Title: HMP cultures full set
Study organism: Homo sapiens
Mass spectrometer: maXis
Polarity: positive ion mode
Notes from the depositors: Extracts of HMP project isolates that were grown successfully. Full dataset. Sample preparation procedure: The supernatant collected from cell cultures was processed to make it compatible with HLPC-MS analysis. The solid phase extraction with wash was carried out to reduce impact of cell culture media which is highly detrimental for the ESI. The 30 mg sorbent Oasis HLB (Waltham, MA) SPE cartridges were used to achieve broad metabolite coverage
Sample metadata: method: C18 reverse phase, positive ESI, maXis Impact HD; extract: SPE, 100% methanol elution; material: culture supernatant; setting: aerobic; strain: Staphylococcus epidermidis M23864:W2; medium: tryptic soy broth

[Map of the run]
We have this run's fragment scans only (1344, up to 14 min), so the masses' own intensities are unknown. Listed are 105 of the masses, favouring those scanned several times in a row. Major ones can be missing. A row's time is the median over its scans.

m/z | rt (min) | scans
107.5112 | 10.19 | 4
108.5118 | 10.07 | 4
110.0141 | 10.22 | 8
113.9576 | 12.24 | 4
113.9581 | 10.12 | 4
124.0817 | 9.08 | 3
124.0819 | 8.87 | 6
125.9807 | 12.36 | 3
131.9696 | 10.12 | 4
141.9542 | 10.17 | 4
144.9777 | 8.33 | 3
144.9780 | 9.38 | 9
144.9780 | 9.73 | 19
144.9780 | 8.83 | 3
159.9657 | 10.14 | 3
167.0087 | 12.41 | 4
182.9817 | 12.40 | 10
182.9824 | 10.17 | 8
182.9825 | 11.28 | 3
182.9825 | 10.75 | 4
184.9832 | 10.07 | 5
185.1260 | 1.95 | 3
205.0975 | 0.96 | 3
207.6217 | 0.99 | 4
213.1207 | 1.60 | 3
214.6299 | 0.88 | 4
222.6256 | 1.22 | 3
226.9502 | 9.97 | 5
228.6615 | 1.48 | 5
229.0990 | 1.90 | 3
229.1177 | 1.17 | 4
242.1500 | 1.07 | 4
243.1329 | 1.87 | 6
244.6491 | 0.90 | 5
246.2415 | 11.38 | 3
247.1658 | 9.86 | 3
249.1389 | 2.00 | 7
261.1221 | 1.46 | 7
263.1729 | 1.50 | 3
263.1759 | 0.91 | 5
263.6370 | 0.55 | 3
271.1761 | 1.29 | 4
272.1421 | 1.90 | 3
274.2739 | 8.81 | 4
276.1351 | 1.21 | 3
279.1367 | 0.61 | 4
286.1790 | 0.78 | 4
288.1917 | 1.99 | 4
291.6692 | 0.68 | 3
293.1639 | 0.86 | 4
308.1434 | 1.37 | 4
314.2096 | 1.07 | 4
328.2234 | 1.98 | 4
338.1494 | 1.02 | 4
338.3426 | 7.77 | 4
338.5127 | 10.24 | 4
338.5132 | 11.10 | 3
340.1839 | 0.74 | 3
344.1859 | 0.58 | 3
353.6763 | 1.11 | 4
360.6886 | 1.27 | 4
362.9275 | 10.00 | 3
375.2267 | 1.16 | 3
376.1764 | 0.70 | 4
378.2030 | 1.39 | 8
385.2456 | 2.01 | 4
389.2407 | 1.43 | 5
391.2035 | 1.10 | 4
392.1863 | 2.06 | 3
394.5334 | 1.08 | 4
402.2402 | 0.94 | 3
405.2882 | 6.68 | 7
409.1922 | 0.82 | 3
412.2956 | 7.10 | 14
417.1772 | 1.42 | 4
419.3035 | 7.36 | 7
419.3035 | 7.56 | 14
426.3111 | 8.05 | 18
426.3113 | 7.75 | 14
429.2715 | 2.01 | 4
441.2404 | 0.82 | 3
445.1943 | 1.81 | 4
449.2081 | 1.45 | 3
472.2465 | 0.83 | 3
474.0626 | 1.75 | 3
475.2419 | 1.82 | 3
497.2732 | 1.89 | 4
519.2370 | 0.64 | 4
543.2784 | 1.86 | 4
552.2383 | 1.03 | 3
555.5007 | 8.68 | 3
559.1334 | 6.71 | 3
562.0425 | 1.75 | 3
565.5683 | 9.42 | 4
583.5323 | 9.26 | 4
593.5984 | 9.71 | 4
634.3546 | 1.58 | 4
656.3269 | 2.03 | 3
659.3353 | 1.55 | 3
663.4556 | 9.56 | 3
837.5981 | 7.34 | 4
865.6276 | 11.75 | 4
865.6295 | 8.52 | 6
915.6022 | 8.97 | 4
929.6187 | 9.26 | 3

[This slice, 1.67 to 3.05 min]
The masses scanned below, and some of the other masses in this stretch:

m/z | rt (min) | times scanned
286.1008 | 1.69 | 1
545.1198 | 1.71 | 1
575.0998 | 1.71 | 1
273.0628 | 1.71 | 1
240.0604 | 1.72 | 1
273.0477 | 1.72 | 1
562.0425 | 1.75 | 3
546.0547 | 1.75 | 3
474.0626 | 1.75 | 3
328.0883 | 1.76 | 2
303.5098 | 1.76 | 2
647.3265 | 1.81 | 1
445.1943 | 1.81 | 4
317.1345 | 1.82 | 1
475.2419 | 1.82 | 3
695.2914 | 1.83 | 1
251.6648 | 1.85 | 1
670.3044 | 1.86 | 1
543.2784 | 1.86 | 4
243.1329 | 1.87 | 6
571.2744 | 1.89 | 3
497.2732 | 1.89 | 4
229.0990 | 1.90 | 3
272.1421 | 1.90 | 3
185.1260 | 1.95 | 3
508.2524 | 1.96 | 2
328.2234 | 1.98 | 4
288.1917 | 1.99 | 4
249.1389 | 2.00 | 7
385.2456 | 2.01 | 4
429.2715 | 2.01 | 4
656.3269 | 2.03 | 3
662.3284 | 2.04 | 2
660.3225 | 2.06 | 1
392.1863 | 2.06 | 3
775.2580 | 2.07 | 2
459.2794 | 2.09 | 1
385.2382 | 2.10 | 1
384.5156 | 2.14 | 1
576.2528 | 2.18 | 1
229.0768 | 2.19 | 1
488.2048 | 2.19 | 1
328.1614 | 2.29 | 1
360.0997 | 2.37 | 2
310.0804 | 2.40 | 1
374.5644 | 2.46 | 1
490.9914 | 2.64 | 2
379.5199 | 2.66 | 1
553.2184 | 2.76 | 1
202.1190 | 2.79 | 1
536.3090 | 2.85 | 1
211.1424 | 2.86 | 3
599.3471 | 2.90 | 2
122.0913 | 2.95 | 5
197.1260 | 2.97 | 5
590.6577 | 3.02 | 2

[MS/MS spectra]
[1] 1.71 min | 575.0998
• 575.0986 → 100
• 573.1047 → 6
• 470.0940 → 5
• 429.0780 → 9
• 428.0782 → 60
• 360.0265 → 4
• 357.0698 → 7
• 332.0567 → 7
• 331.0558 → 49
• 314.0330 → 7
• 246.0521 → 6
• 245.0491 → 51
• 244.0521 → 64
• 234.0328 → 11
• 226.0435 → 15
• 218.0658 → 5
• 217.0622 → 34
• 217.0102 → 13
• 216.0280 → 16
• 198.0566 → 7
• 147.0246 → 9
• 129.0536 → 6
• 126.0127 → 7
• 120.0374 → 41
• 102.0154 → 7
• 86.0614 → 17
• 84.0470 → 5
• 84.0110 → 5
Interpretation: Ion formula probably C24H24NaO15+. Estimated probability 0.57.
Assigned peaks:
575.0986 = C24H24NaO15+ precursor
357.0698 = C20H14NaO5+
331.0558 = C18H12NaO5+
245.0491 = C6H13O10+
217.0622 = C14H10NaO+
217.0102 = C9H6NaO5+
129.0536 = C6H9O3+

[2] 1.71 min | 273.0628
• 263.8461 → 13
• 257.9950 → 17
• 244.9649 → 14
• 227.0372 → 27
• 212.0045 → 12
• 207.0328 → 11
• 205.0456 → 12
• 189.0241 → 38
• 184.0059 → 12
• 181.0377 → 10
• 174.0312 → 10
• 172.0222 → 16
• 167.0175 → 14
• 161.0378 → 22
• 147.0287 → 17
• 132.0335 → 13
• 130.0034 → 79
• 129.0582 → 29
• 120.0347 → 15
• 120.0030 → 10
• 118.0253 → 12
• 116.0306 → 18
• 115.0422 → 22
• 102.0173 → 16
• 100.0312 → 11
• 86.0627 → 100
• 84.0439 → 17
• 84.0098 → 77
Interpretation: Small ions: 102.0173 C3H4NO3+, 84.0439 C4H6NO+. Commonly read as 84.0439 (glutamate or glutamine fragment), though other structures fit. No formula scored well. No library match.

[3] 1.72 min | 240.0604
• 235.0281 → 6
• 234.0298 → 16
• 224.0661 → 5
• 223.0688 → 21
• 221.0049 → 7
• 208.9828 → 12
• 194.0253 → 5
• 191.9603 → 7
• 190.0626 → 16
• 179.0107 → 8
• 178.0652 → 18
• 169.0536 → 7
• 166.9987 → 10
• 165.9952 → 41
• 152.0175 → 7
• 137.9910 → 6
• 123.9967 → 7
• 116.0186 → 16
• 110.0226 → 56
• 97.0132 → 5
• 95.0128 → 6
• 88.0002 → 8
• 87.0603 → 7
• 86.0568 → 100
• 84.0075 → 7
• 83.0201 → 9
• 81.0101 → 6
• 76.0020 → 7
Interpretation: Small ions: 95.0128 C5H3O2+, 84.0075 C3H2NO2+. No formula scored well. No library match.

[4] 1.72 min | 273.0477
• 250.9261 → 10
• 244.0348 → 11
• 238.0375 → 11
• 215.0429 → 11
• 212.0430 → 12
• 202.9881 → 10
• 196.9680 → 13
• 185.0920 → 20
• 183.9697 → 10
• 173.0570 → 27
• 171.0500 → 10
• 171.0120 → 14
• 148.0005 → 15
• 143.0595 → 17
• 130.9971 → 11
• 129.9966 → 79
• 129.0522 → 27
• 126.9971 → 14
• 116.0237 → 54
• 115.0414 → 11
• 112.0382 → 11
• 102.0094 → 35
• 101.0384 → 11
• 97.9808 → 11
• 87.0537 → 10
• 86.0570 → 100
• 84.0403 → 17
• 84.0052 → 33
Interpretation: Small ions: 143.0595 C9H7N2+. No formula scored well. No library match.

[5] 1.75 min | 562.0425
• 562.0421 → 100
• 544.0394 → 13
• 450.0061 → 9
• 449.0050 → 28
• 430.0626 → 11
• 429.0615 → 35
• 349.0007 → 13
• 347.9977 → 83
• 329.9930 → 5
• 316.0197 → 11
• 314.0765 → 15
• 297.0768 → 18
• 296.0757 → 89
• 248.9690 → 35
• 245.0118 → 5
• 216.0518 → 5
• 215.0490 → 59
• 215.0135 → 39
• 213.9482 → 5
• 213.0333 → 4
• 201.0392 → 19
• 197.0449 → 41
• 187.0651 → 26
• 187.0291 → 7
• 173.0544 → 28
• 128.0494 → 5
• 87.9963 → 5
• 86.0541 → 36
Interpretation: Small ions: 173.0544 C6H9N2O4+, 128.0494 C9H6N+. No formula scored well. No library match.

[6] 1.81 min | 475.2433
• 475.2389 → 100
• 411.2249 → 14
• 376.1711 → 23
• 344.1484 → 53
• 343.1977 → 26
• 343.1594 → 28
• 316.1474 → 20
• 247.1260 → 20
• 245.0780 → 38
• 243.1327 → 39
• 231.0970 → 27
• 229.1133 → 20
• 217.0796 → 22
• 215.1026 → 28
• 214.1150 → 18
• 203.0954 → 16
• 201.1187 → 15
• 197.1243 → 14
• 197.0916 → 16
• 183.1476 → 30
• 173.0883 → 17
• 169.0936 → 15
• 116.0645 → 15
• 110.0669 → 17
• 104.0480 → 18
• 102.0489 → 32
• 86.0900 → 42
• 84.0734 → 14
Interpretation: Mass differences fit CH2O2 + H2O to 411.2249. No formula scored well. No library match.

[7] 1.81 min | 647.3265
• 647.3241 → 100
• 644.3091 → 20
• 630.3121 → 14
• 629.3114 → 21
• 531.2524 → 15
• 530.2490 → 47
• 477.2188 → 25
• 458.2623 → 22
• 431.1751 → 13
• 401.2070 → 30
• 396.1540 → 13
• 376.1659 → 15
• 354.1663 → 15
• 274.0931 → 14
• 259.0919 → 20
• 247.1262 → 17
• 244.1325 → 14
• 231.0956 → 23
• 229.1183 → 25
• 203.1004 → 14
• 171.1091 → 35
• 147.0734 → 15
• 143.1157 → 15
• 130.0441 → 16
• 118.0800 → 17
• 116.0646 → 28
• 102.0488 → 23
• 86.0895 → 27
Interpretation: Ion C27H47N6O12+, likely [M+H]+ of C27H46N6O12; structure open. A better scan would help confirm this. Estimated probability 0.80.
Assigned peaks:
647.3241 = C27H47N6O12+ precursor
629.3114 = C27H45N6O11+ loss of H2O
396.1540 = C9H26N5O12+
376.1659 = C10H26N5O10+
244.1325 = C15H18NO2+

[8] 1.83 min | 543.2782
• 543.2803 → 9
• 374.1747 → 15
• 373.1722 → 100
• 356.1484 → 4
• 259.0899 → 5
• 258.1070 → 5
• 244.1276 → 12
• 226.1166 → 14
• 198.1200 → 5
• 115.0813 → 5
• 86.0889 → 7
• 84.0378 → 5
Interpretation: Ion C23H39N6O9+, likely [M+H]+ of C23H38N6O9; structure open. Estimated probability 0.96.
Chance of each structure for C23H38N6O9 [M+H]+:
CCC(C)C(NC(=O)CN)C(=O)N1CCCC1C(=O)NC(CCC(N)=O)C(=O)NC(CCC(=O)O)C(=O)O (in silico): 0.12
CC(C)CC(NC(=O)CN)C(=O)N1CCCC1C(=O)NC(CCC(N)=O)C(=O)NC(CCC(=O)O)C(=O)O (in silico): 0.09
other: 0.79
Assigned peaks:
543.2803 = C23H39N6O9+ precursor
356.1484 = C20H22NO5+
258.1070 = C10H16N3O5+
244.1276 = C10H18N3O4+

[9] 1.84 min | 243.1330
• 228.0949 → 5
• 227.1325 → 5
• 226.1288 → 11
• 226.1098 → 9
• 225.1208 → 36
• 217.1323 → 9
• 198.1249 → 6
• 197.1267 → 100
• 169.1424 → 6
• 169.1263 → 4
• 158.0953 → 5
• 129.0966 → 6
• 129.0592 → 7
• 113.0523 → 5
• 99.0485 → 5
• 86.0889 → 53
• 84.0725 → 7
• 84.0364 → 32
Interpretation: The ion is C11H19N2O4+. A better scan would help confirm this.

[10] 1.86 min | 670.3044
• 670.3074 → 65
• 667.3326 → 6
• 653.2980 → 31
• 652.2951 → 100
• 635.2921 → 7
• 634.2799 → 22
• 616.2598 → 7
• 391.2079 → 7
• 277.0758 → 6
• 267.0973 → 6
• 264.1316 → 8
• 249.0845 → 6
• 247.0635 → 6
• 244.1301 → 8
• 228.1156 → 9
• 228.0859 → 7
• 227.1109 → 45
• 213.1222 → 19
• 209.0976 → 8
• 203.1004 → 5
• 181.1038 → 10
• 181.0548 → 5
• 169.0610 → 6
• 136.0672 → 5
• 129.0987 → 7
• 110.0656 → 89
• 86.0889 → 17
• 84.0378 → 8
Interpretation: Formula only (level 4): C34H41F2N5O7, [M+H]+.
Assigned peaks:
670.3074 = C34H42F2N5O7+ precursor
652.2951 = C34H40F2N5O6+ loss of H2O
634.2799 = C34H38F2N5O5+ loss of 2 H2O
616.2598 = C30H36F2N5O7+ loss of C4H6
213.1222 = C10H17N2O3+
181.1038 = C8H15F2O2+
136.0672 = C4H8F2N3+

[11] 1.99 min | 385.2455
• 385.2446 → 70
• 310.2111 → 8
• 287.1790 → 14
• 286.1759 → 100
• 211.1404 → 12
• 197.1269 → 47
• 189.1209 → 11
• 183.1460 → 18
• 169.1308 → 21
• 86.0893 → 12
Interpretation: Ion C18H33N4O5+, likely [M+H]+ of C18H32N4O5; structure open. Estimated probability 0.99. Likely class: Polypeptides.
Chance of each structure for C18H32N4O5 [M+H]+:
CC(C)CC(NC(=O)C1CCCN1C(=O)C(N)C(C)C)C(=O)NCC(=O)O (in silico): 0.07
CCC(C)C(NC(=O)C1CCCN1C(=O)C(N)C(C)C)C(=O)NCC(=O)O (in silico): 0.04
other: 0.89
Assigned peaks:
310.2111 = C16H28N3O3+ loss of C2H5NO2
286.1759 = C13H24N3O4+ loss of C5H9NO
211.1404 = C6H19N4O4+
197.1269 = C10H17N2O2+

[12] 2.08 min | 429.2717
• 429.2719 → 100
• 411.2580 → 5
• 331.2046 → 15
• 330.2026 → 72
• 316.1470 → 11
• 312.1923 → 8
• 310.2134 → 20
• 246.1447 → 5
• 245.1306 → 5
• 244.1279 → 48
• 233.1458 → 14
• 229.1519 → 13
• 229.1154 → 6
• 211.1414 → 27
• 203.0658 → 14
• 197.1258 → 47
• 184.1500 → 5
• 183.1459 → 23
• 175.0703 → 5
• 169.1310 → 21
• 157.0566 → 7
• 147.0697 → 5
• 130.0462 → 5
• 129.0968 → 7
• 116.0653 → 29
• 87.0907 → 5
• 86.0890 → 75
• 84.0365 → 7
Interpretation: The ion is C20H37N4O6+.

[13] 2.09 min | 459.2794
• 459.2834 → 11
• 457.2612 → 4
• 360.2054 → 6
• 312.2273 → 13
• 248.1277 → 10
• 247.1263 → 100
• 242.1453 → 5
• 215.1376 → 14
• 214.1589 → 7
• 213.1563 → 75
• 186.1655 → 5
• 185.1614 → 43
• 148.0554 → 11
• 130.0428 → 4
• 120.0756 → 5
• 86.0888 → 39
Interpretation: Ion formula probably C21H39N4O7+. Much of the strong signal is not assigned to this ion.

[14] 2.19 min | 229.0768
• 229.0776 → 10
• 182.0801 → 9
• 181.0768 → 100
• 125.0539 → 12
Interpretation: Ion formula probably C13H10FN2O+.

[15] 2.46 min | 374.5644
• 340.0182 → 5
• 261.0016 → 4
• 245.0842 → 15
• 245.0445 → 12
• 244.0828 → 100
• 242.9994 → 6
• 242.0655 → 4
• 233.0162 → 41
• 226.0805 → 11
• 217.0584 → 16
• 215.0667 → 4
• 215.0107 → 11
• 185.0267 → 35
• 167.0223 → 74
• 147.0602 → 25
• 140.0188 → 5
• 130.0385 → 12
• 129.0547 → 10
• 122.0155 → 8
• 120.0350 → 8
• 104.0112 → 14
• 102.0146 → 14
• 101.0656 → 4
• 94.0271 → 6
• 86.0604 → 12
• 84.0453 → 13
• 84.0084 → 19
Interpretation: Small ions: 86.0604 C4H8NO+, 84.0453 C4H6NO+, 84.0084 C3H2NO2+. No formula scored well. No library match.

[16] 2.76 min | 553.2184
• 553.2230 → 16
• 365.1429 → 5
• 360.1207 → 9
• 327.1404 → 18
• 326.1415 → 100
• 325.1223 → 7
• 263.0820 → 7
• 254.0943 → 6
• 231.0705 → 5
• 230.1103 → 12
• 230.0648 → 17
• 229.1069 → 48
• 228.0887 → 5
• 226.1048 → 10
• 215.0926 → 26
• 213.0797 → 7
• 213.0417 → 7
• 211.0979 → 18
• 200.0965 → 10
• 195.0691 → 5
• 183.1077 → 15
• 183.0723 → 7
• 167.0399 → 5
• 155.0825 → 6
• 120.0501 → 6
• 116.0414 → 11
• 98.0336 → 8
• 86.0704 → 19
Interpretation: Small ions: 98.0336 C3H4N3O+, 86.0704 C3H8N3+. No formula scored well. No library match.

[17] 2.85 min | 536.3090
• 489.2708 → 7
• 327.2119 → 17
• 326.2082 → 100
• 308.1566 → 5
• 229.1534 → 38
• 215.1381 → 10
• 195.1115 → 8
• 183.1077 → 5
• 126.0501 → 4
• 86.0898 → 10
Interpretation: Ion C26H42N5O7+, likely [M+H]+ of C26H41N5O7; structure open. Estimated probability 0.94. Likely class: Polypeptides.
Chance of each structure for C26H41N5O7 [M+H]+:
CCC(C)C(NC(=O)C1CCCN1C(=O)C1CCCN1C(=O)C(NC(=O)C1CCC(=O)N1)C(C)C)C(=O)O (in silico): 0.10
CC(C)CC(NC(=O)C1CCCN1C(=O)C1CCCN1C(=O)C(NC(=O)C1CCC(=O)N1)C(C)C)C(=O)O (in silico): 0.06
other: 0.84
Assigned peaks:
489.2708 = C25H37N4O6+ loss of CH5NO
308.1566 = C10H22N5O6+
229.1534 = C11H21N2O3+
215.1381 = C10H19N2O3+
195.1115 = C10H15N2O2+
183.1077 = C4H15N4O4+

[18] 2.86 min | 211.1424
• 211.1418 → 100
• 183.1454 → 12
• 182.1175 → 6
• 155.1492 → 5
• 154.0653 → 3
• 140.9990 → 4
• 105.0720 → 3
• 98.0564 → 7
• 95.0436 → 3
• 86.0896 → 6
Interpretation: Ion formula probably C11H19N2O2+. A better scan would help confirm this.

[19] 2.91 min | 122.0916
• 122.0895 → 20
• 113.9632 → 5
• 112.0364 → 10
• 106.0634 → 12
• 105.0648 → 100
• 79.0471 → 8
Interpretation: Ion formula probably C3H12N3O2+. A better scan would help confirm this. Estimated probability 0.62.
Assigned peaks:
105.0648 = C3H9N2O2+ loss of NH3

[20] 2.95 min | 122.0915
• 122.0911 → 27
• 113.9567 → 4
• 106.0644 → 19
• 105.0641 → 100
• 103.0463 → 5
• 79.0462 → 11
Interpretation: Mass differences fit NH3 to 105.0641. No formula scored well. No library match.

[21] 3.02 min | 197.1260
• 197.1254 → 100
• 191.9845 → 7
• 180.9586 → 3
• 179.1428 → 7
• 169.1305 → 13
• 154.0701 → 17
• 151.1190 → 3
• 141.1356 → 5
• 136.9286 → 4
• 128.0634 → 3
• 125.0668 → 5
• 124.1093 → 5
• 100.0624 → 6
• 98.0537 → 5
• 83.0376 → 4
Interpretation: Mass differences fit CO to 169.1305, CH2O2 to 151.1190. No formula scored well. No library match.

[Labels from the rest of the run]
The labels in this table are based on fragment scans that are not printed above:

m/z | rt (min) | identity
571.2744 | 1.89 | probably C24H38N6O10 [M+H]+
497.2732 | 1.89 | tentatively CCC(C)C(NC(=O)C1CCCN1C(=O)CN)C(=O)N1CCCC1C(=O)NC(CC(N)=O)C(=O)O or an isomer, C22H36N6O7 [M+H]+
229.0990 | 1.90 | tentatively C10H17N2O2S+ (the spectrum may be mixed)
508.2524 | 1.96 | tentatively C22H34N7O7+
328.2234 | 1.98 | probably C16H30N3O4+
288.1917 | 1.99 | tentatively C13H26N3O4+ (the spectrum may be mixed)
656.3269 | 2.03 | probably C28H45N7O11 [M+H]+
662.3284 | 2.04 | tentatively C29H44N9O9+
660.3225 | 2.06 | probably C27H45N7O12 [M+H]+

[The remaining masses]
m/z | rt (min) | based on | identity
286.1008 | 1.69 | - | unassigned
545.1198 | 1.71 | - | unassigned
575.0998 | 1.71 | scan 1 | tentatively C24H24NaO15+
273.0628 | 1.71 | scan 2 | unassigned
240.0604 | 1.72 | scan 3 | unassigned
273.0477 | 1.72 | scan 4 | unassigned
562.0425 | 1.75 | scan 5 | unassigned
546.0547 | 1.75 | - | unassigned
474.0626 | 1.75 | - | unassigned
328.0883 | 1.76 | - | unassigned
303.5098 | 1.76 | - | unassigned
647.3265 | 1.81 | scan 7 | probably C27H46N6O12 [M+H]+
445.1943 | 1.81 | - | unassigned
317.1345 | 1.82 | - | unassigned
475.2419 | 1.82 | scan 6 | unassigned
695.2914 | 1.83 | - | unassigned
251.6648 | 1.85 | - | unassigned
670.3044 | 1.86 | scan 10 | probably C34H41F2N5O7 [M+H]+
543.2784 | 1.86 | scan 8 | probably C23H38N6O9 [M+H]+
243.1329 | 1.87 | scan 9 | probably C11H19N2O4+
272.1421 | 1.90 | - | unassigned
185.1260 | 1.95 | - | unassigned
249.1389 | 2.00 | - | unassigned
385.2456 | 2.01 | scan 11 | probably C18H32N4O5 [M+H]+
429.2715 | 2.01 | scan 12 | probably C20H37N4O6+
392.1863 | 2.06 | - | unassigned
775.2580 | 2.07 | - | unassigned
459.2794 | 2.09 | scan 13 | tentatively C21H39N4O7+ (the spectrum may be mixed)
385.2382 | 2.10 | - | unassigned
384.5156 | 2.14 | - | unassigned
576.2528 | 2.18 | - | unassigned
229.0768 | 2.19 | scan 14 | tentatively C13H10FN2O+
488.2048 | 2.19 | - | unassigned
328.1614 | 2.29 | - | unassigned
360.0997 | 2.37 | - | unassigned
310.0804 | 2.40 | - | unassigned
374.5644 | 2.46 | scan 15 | unassigned
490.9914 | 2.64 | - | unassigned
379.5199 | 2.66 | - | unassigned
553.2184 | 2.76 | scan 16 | unassigned
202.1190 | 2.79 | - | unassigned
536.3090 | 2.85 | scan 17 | probably C26H41N5O7 [M+H]+
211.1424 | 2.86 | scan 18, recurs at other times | tentatively C11H19N2O2+ (perhaps background, or a peak's tail)
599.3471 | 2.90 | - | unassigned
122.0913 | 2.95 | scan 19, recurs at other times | tentatively C3H12N3O2+ (perhaps background, or a peak's tail)
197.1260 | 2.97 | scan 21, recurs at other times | unassigned (perhaps background, or a peak's tail)
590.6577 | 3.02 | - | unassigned